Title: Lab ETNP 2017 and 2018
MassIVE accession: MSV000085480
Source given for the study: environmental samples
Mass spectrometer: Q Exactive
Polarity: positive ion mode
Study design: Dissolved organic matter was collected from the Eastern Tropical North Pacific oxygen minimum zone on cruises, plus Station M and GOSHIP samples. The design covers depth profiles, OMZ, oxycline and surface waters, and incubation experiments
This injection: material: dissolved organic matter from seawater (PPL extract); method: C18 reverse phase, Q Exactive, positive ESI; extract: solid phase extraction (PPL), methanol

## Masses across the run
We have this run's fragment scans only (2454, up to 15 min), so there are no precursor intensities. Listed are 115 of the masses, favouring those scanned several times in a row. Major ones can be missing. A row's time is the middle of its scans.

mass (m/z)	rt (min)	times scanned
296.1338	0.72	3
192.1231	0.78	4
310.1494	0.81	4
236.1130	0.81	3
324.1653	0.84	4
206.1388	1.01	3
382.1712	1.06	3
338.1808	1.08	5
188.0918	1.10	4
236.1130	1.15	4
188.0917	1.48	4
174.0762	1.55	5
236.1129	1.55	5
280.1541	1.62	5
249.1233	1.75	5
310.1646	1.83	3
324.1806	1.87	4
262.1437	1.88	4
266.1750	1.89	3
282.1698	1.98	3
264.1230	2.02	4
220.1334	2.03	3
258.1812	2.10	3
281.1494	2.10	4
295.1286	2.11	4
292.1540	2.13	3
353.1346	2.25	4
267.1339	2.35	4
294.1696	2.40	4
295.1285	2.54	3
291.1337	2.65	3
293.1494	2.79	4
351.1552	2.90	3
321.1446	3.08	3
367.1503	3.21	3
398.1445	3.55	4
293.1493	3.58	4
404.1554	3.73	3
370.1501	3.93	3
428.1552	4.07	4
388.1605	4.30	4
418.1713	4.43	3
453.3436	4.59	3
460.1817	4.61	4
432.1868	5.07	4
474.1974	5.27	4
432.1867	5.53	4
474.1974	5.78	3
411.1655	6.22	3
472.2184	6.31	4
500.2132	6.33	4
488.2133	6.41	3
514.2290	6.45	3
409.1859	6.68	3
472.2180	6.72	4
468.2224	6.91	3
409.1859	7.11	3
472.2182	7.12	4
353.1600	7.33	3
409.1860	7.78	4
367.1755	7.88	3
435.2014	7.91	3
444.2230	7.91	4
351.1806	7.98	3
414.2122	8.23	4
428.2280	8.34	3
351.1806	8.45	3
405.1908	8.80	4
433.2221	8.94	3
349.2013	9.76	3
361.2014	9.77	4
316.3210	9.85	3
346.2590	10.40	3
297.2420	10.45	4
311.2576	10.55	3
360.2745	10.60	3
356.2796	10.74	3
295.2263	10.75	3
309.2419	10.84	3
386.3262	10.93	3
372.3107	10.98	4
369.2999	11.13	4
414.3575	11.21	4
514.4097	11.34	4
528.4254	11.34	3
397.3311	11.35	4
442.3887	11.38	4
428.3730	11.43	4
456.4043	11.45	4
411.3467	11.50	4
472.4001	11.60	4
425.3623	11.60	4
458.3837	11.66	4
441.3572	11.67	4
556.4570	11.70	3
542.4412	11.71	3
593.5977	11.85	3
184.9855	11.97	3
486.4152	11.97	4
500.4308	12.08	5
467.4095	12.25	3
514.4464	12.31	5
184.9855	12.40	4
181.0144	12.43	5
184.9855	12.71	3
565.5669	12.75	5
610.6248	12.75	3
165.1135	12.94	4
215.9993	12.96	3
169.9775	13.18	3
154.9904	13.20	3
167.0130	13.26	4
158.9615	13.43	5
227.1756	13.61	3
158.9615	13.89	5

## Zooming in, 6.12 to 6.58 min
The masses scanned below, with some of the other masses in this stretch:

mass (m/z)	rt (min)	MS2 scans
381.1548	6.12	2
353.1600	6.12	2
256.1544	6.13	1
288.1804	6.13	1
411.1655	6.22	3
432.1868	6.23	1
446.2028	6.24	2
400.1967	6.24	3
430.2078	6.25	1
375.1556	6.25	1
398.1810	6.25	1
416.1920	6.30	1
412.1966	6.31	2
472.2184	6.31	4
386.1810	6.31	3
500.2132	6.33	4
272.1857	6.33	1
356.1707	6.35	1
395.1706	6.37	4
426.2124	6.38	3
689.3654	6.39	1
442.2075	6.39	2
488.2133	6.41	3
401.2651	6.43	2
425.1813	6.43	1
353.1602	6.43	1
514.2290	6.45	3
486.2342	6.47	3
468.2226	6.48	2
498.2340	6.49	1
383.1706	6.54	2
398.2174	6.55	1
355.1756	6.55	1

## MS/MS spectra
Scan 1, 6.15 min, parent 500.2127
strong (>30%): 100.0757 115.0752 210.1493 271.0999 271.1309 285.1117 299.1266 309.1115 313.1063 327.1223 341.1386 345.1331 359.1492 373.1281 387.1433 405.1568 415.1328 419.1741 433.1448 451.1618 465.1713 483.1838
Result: Ion formula C23H34NO11+; adduct and structure open. Confidence 0.99.
Peak assignments: 483.1838: C23H31O11+ | 451.1618: C22H27O10+ | 387.1433: C21H23O7+ | 373.1281: C20H21O7+ | 359.1492: C20H23O6+ | 341.1386: C20H21O5+ | 271.0999: C19H13NO+• | 210.1493: C12H20NO2+ | 115.0752: C6H11O2+

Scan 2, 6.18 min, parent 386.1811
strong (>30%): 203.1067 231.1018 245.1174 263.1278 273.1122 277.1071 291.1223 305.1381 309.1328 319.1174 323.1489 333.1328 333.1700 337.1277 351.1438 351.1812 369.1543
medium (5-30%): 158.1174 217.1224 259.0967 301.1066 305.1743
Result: Ion formula C18H28NO8+; adduct and structure open. Confidence 1.00.
Peak assignments: 369.1543: C18H25O8+ | 351.1438: C18H23O7+ | 337.1277: C17H21O7+ | 333.1328: C18H21O6+ | 323.1489: C17H23O6+ | 319.1174: C17H19O6+ | 309.1328: C16H21O6+ | 305.1381: C17H21O5+ | 301.1066: C17H17O5+ | 291.1223: C16H19O5+ | 277.1071: C15H17O5+ | 273.1122: C16H17O4+ | 263.1278: C15H19O4+ | 259.0967: C15H15O4+ | 245.1174: C15H17O3+ | 217.1224: C14H17O2+ | 203.1067: C13H15O2+ | 158.1174: C8H16NO2+

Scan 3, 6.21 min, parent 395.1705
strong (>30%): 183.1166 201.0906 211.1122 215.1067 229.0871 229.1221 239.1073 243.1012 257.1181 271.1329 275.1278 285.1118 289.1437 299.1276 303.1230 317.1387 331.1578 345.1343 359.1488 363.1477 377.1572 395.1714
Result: C20H27O8+; most likely C20H26O8 as [M+H]+. No structure assigned. Confidence 0.97.
Peak assignments: 395.1714: C20H27O8+ (precursor) | 377.1572: C20H25O7+ | 359.1488: C20H23O6+ | 345.1343: C19H21O6+ | 317.1387: C18H21O5+ | 303.1230: C17H19O5+ | 299.1276: C18H19O4+ | 289.1437: C17H21O4+ | 285.1118: C17H17O4+ | 275.1278: C16H19O4+ | 271.1329: C17H19O3+ | 257.1181: C16H17O3+ | 243.1012: C15H15O3+ | 229.1221: C15H17O2+ | 229.0871: C14H13O3+ | 215.1067: C14H15O2+ | 211.1122: C15H15O+ | 201.0906: C13H13O2+ | 183.1166: C14H15+

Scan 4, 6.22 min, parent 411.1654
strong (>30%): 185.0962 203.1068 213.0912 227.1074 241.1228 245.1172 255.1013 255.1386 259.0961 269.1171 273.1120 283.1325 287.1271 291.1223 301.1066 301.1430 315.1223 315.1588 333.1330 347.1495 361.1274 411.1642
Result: Ion formula C20H27O9+; adduct and structure open. Confidence 1.00.
Peak assignments: 411.1642: C20H27O9+ (precursor) | 361.1274: C19H21O7+ | 347.1495: C19H23O6+ | 333.1330: C18H21O6+ | 315.1588: C19H23O4+ | 315.1223: C18H19O5+ | 301.1430: C18H21O4+ | 301.1066: C17H17O5+ | 291.1223: C16H19O5+ | 287.1271: C17H19O4+ | 283.1325: C18H19O3+ | 273.1120: C16H17O4+ | 269.1171: C17H17O3+ | 259.0961: C15H15O4+ | 255.1386: C17H19O2+ | 245.1172: C15H17O3+ | 241.1228: C16H17O2+ | 227.1074: C15H15O2+ | 213.0912: C14H13O2+ | 203.1068: C13H15O2+ | 185.0962: C13H13O+

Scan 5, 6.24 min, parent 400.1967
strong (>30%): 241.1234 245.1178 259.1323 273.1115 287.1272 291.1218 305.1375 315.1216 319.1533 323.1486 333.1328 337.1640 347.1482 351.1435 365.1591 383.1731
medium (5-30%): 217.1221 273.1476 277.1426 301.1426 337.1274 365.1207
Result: C19H30NO8+; most likely C19H26O8 as [M+NH4]+. No structure assigned. Confidence 0.99.
Peak assignments: 365.1591: C19H25O7+ | 351.1435: C18H23O7+ | 347.1482: C19H23O6+ | 337.1640: C18H25O6+ | 337.1274: C17H21O7+ | 333.1328: C18H21O6+ | 323.1486: C17H23O6+ | 319.1533: C18H23O5+ | 315.1216: C18H19O5+ | 305.1375: C17H21O5+ | 301.1426: C18H21O4+ | 291.1218: C16H19O5+ | 287.1272: C17H19O4+ | 277.1426: C16H21O4+ | 273.1476: C17H21O3+ | 273.1115: C16H17O4+ | 259.1323: C16H19O3+ | 241.1234: C16H17O2+ | 217.1221: C14H17O2+

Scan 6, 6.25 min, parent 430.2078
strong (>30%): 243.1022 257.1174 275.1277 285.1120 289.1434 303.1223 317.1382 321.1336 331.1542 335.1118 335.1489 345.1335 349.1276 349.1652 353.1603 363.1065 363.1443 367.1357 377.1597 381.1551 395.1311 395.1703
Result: C20H32NO9+; most likely C20H28O9 as [M+NH4]+. No structure assigned. Confidence 0.99.
Peak assignments: 395.1703: C20H27O8+ | 381.1551: C19H25O8+ | 377.1597: C20H25O7+ | 363.1443: C19H23O7+ | 353.1603: C18H25O7+ | 349.1652: C19H25O6+ | 349.1276: C18H21O7+ | 345.1335: C19H21O6+ | 335.1489: C18H23O6+ | 335.1118: C17H19O7+ | 331.1542: C19H23O5+ | 321.1336: C17H21O6+ | 317.1382: C18H21O5+ | 303.1223: C17H19O5+ | 289.1434: C17H21O4+ | 285.1120: C17H17O4+

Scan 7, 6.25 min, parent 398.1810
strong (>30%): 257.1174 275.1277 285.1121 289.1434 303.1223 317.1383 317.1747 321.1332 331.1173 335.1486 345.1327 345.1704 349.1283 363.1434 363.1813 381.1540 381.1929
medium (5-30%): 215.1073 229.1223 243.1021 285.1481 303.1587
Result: Ion formula C19H28NO8+; adduct and structure open. Confidence 1.00.
Peak assignments: 381.1540: C19H25O8+ | 363.1434: C19H23O7+ | 349.1283: C18H21O7+ | 345.1327: C19H21O6+ | 335.1486: C18H23O6+ | 331.1173: C18H19O6+ | 321.1332: C17H21O6+ | 317.1383: C18H21O5+ | 303.1587: C18H23O4+ | 303.1223: C17H19O5+ | 289.1434: C17H21O4+ | 285.1481: C18H21O3+ | 285.1121: C17H17O4+ | 275.1277: C16H19O4+ | 257.1174: C16H17O3+ | 229.1223: C15H17O2+ | 215.1073: C14H15O2+

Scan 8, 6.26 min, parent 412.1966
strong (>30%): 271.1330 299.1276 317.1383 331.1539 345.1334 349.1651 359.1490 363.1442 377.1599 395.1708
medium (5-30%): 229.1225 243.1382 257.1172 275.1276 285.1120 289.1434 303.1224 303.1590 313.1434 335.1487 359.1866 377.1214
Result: C20H30NO8+; most likely C20H26O8 as [M+NH4]+. No structure assigned. Confidence 0.97.
Peak assignments: 395.1708: C20H27O8+ | 377.1599: C20H25O7+ | 363.1442: C19H23O7+ | 359.1490: C20H23O6+ | 349.1651: C19H25O6+ | 345.1334: C19H21O6+ | 335.1487: C18H23O6+ | 331.1539: C19H23O5+ | 317.1383: C18H21O5+ | 313.1434: C19H21O4+ | 303.1590: C18H23O4+ | 303.1224: C17H19O5+ | 299.1276: C18H19O4+ | 289.1434: C17H21O4+ | 285.1120: C17H17O4+ | 275.1276: C16H19O4+ | 271.1330: C17H19O3+ | 243.1382: C16H19O2+ | 229.1225: C15H17O2+

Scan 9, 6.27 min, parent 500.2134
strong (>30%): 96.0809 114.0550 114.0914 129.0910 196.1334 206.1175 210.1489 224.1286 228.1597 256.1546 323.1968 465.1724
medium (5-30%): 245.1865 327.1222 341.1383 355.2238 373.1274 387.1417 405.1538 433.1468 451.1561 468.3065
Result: Ion formula C23H34NO11+; adduct and structure open. Confidence 0.97.
Peak assignments: 433.1468: C22H25O9+ | 405.1538: C21H25O8+ | 387.1417: C21H23O7+ | 373.1274: C20H21O7+ | 341.1383: C20H21O5+ | 256.1546: C13H22NO4+ | 228.1597: C12H22NO3+ | 224.1286: C12H18NO3+ | 210.1489: C12H20NO2+ | 206.1175: C12H16NO2+ | 196.1334: C11H18NO2+ | 129.0910: C7H13O2+

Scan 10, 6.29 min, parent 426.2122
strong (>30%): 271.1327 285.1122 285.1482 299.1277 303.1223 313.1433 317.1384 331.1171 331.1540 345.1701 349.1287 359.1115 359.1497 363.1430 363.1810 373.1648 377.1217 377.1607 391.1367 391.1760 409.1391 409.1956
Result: C21H32NO8+; most likely C21H28O8 as [M+NH4]+. No structure assigned. Confidence 0.93.
Peak assignments: 391.1760: C21H27O7+ | 377.1607: C20H25O7+ | 373.1648: C21H25O6+ | 363.1810: C20H27O6+ | 363.1430: C19H23O7+ | 359.1497: C20H23O6+ | 349.1287: C18H21O7+ | 345.1701: C20H25O5+ | 331.1540: C19H23O5+ | 331.1171: C18H19O6+ | 317.1384: C18H21O5+ | 313.1433: C19H21O4+ | 299.1277: C18H19O4+ | 285.1482: C18H21O3+

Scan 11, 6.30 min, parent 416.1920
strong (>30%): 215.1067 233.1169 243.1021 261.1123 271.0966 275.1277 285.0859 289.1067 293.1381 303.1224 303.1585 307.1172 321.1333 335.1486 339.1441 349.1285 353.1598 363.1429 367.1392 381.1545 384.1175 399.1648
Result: Ion formula C19H30NO9+; adduct and structure open. Confidence 1.00.
Peak assignments: 399.1648: C19H27O9+ | 381.1545: C19H25O8+ | 367.1392: C18H23O8+ | 363.1429: C19H23O7+ | 353.1598: C18H25O7+ | 349.1285: C18H21O7+ | 339.1441: C17H23O7+ | 335.1486: C18H23O6+ | 321.1333: C17H21O6+ | 307.1172: C16H19O6+ | 303.1585: C18H23O4+ | 303.1224: C17H19O5+ | 293.1381: C16H21O5+ | 289.1067: C16H17O5+ | 275.1277: C16H19O4+ | 271.0966: C16H15O4+ | 233.1169: C14H17O3+ | 215.1067: C14H15O2+

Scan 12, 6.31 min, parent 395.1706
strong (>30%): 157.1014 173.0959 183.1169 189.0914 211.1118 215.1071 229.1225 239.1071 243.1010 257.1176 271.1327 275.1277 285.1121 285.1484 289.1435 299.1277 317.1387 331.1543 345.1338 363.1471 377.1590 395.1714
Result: C20H27O8+; most likely C20H26O8 as [M+H]+. No structure assigned. Confidence 0.96.
Peak assignments: 395.1714: C20H27O8+ (precursor) | 377.1590: C20H25O7+ | 345.1338: C19H21O6+ | 331.1543: C19H23O5+ | 317.1387: C18H21O5+ | 299.1277: C18H19O4+ | 289.1435: C17H21O4+ | 285.1484: C18H21O3+ | 285.1121: C17H17O4+ | 275.1277: C16H19O4+ | 271.1327: C17H19O3+ | 257.1176: C16H17O3+ | 243.1010: C15H15O3+ | 229.1225: C15H17O2+ | 215.1071: C14H15O2+ | 211.1118: C15H15O+ | 189.0914: C12H13O2+ | 183.1169: C14H15+ | 173.0959: C12H13O+ | 157.1014: C12H13+

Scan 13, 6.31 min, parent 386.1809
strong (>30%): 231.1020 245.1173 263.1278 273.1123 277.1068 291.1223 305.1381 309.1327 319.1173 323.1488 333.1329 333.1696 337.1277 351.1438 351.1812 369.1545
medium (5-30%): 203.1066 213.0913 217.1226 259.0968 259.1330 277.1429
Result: C18H28NO8+; most likely C18H24O8 as [M+NH4]+. No structure assigned. Confidence 0.99.
Peak assignments: 369.1545: C18H25O8+ | 351.1438: C18H23O7+ | 337.1277: C17H21O7+ | 333.1329: C18H21O6+ | 323.1488: C17H23O6+ | 319.1173: C17H19O6+ | 309.1327: C16H21O6+ | 305.1381: C17H21O5+ | 291.1223: C16H19O5+ | 277.1429: C16H21O4+ | 277.1068: C15H17O5+ | 273.1123: C16H17O4+ | 263.1278: C15H19O4+ | 259.1330: C16H19O3+ | 259.0968: C15H15O4+ | 245.1173: C15H17O3+ | 217.1226: C14H17O2+ | 203.1066: C13H15O2+

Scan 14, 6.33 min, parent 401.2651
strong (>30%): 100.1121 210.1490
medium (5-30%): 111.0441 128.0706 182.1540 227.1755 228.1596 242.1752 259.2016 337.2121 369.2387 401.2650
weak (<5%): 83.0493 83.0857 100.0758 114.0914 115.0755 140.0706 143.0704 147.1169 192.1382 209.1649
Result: Ion formula C20H37N2O6+; adduct and structure open. Confidence 1.00. Class: Fatty Acyls.
Peak assignments: 401.2650: C20H37N2O6+ (precursor) | 369.2387: C19H33N2O5+ | 337.2121: C18H29N2O4+ | 259.2016: C13H27N2O3+ | 242.1752: C13H24NO3+ | 228.1596: C12H22NO3+ | 227.1755: C12H23N2O2+ | 210.1490: C12H20NO2+ | 182.1540: C11H20NO+ | 140.0706: C7H10NO2+ | 128.0706: C6H10NO2+ | 114.0914: C6H12NO+ | 111.0441: C6H7O2+ | 100.1121: C6H14N+

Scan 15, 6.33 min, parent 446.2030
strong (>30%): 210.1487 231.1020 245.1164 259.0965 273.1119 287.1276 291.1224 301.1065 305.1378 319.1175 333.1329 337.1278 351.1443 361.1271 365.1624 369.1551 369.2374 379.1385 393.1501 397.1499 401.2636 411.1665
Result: Ion formula C20H32NO10+; adduct and structure open. Confidence 0.97.
Peak assignments: 411.1665: C20H27O9+ | 397.1499: C19H25O9+ | 379.1385: C19H23O8+ | 369.1551: C18H25O8+ | 361.1271: C19H21O7+ | 351.1443: C18H23O7+ | 337.1278: C17H21O7+ | 333.1329: C18H21O6+ | 319.1175: C17H19O6+ | 305.1378: C17H21O5+ | 301.1065: C17H17O5+ | 287.1276: C17H19O4+ | 245.1164: C15H17O3+ | 231.1020: C14H15O3+ | 210.1487: C12H20NO2+

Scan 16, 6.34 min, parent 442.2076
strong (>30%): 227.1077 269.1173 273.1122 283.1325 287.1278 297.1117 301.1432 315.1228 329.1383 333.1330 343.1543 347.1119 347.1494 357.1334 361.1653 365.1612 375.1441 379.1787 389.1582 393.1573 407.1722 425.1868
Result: Ion formula C21H32NO9+; adduct and structure open. Confidence 1.00.
Peak assignments: 407.1722: C21H27O8+ | 389.1582: C21H25O7+ | 375.1441: C20H23O7+ | 365.1612: C19H25O7+ | 361.1653: C20H25O6+ | 357.1334: C20H21O6+ | 347.1494: C19H23O6+ | 347.1119: C18H19O7+ | 343.1543: C20H23O5+ | 333.1330: C18H21O6+ | 329.1383: C19H21O5+ | 315.1228: C18H19O5+ | 301.1432: C18H21O4+ | 297.1117: C18H17O4+ | 283.1325: C18H19O3+ | 227.1077: C15H15O2+

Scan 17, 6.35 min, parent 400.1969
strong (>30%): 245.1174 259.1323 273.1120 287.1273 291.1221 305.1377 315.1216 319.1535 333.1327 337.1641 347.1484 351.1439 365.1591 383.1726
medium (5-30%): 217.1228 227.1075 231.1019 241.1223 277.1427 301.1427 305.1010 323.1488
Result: C19H30NO8+; most likely C19H26O8 as [M+NH4]+. No structure assigned. Confidence 0.99.
Peak assignments: 365.1591: C19H25O7+ | 351.1439: C18H23O7+ | 347.1484: C19H23O6+ | 337.1641: C18H25O6+ | 333.1327: C18H21O6+ | 323.1488: C17H23O6+ | 319.1535: C18H23O5+ | 315.1216: C18H19O5+ | 305.1377: C17H21O5+ | 305.1010: C16H17O6+ | 301.1427: C18H21O4+ | 291.1221: C16H19O5+ | 287.1273: C17H19O4+ | 277.1427: C16H21O4+ | 273.1120: C16H17O4+ | 259.1323: C16H19O3+ | 241.1223: C16H17O2+ | 217.1228: C14H17O2+

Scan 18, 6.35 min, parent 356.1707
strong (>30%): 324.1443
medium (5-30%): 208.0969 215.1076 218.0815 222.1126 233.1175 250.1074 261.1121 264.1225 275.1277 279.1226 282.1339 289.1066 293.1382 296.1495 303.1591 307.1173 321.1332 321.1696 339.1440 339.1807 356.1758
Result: Ion formula C17H26NO7+; adduct and structure open. Confidence 1.00.
Peak assignments: 339.1440: C17H23O7+ | 324.1443: C16H22NO6+ | 321.1332: C17H21O6+ | 307.1173: C16H19O6+ | 296.1495: C15H22NO5+ | 293.1382: C16H21O5+ | 289.1066: C16H17O5+ | 282.1339: C14H20NO5+ | 279.1226: C15H19O5+ | 275.1277: C16H19O4+ | 264.1225: C14H18NO4+ | 261.1121: C15H17O4+ | 250.1074: C13H16NO4+ | 233.1175: C14H17O3+ | 222.1126: C12H16NO3+ | 215.1076: C14H15O2+ | 208.0969: C11H14NO3+

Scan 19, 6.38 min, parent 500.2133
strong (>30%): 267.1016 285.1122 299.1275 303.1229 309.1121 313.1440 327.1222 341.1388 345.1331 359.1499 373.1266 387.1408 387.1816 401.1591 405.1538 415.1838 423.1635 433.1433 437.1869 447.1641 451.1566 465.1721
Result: Best ion formula, uncertain: C23H34NO11+. Confidence 0.81.
Peak assignments: 447.1641: C23H27O9+ | 437.1869: C18H31NO11+• | 423.1635: C21H27O9+ | 415.1838: C19H29NO9+• | 405.1538: C21H25O8+ | 401.1591: C22H25O7+ | 387.1816: C22H27O6+ | 373.1266: C20H21O7+ | 359.1499: C20H23O6+ | 341.1388: C20H21O5+ | 303.1229: C17H19O5+ | 267.1016: C17H15O3+

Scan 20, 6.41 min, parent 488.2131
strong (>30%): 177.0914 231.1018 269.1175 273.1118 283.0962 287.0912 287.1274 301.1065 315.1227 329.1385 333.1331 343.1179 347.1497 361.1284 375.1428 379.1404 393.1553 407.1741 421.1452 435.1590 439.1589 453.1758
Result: C22H34NO11+; most likely C22H30O11 as [M+NH4]+. No structure assigned. Confidence 0.94.
Peak assignments: 453.1758: C22H29O10+ | 439.1589: C21H27O10+ | 393.1553: C20H25O8+ | 379.1404: C19H23O8+ | 375.1428: C20H23O7+ | 361.1284: C19H21O7+ | 347.1497: C19H23O6+ | 343.1179: C19H19O6+ | 329.1385: C19H21O5+ | 231.1018: C14H15O3+ | 177.0914: C11H13O2+

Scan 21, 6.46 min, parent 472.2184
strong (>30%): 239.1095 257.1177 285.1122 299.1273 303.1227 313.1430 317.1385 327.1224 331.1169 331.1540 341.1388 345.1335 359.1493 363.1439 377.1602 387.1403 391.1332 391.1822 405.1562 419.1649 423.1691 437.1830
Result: Ion formula C22H34NO10+; adduct and structure open. Confidence 0.99.
Peak assignments: 405.1562: C21H25O8+ | 391.1822: C17H29NO9+• | 377.1602: C20H25O7+ | 363.1439: C19H23O7+ | 359.1493: C20H23O6+ | 345.1335: C19H21O6+ | 341.1388: C20H21O5+ | 331.1540: C19H23O5+ | 327.1224: C19H19O5+ | 313.1430: C19H21O4+ | 257.1177: C16H17O3+

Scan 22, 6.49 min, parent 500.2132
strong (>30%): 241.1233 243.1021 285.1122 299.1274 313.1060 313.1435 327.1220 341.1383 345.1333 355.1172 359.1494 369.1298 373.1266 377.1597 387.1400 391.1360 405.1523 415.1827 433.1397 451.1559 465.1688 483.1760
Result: Ion formula C23H34NO11+; adduct and structure open. Confidence 1.00.
Peak assignments: 415.1827: C19H29NO9+• | 405.1523: C21H25O8+ | 377.1597: C20H25O7+ | 373.1266: C20H21O7+ | 359.1494: C20H23O6+ | 355.1172: C20H19O6+ | 341.1383: C20H21O5+ | 243.1021: C15H15O3+ | 241.1233: C16H17O2+

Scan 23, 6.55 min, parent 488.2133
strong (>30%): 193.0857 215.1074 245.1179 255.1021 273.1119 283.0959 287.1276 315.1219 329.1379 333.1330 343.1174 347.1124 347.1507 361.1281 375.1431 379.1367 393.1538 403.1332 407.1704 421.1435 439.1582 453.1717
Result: C22H34NO11+; most likely C22H30O11 as [M+NH4]+. No structure assigned. Confidence 0.74.
Peak assignments: 439.1582: C21H27O10+ | 407.1704: C21H27O8+ | 393.1538: C20H25O8+ | 379.1367: C19H23O8+ | 375.1431: C20H23O7+ | 361.1281: C19H21O7+ | 347.1507: C19H23O6+ | 343.1174: C19H19O6+ | 329.1379: C19H21O5+ | 255.1021: C16H15O3+ | 245.1179: C15H17O3+ | 215.1074: C14H15O2+ | 193.0857: C11H13O3+

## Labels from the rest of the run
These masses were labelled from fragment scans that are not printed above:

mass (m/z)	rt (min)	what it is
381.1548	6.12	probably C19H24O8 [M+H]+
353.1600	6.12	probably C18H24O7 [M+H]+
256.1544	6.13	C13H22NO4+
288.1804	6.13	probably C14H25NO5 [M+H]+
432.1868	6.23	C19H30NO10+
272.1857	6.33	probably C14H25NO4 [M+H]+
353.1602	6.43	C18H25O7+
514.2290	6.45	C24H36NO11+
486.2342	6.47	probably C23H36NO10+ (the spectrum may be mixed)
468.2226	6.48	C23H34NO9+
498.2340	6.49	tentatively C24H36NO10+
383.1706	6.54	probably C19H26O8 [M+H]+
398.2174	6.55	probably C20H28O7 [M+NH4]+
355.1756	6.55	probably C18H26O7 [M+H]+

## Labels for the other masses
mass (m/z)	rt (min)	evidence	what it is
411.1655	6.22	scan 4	C20H27O9+
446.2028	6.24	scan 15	C20H32NO10+
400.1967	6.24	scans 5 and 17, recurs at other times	probably C19H26O8 [M+NH4]+ (perhaps background, or a peak's tail)
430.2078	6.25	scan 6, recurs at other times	probably C20H28O9 [M+NH4]+ (perhaps background, or a peak's tail)
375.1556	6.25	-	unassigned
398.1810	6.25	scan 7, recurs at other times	C19H28NO8+ (perhaps background, or a peak's tail)
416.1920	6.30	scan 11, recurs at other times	C19H30NO9+ (perhaps background, or a peak's tail)
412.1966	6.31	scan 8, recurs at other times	probably C20H26O8 [M+NH4]+ (perhaps background, or a peak's tail)
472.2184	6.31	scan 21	C22H34NO10+
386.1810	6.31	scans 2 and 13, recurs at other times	probably C18H24O8 [M+NH4]+ (perhaps background, or a peak's tail)
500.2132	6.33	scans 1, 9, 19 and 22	C23H34NO11+
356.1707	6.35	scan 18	C17H26NO7+
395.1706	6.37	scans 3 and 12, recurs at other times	probably C20H26O8 [M+H]+ (perhaps background, or a peak's tail)
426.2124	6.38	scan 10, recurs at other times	probably C21H28O8 [M+NH4]+ (perhaps background, or a peak's tail)
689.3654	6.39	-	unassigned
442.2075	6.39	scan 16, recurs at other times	C21H32NO9+ (perhaps background, or a peak's tail)
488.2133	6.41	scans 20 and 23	probably C22H30O11 [M+NH4]+
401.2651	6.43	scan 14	C20H37N2O6+
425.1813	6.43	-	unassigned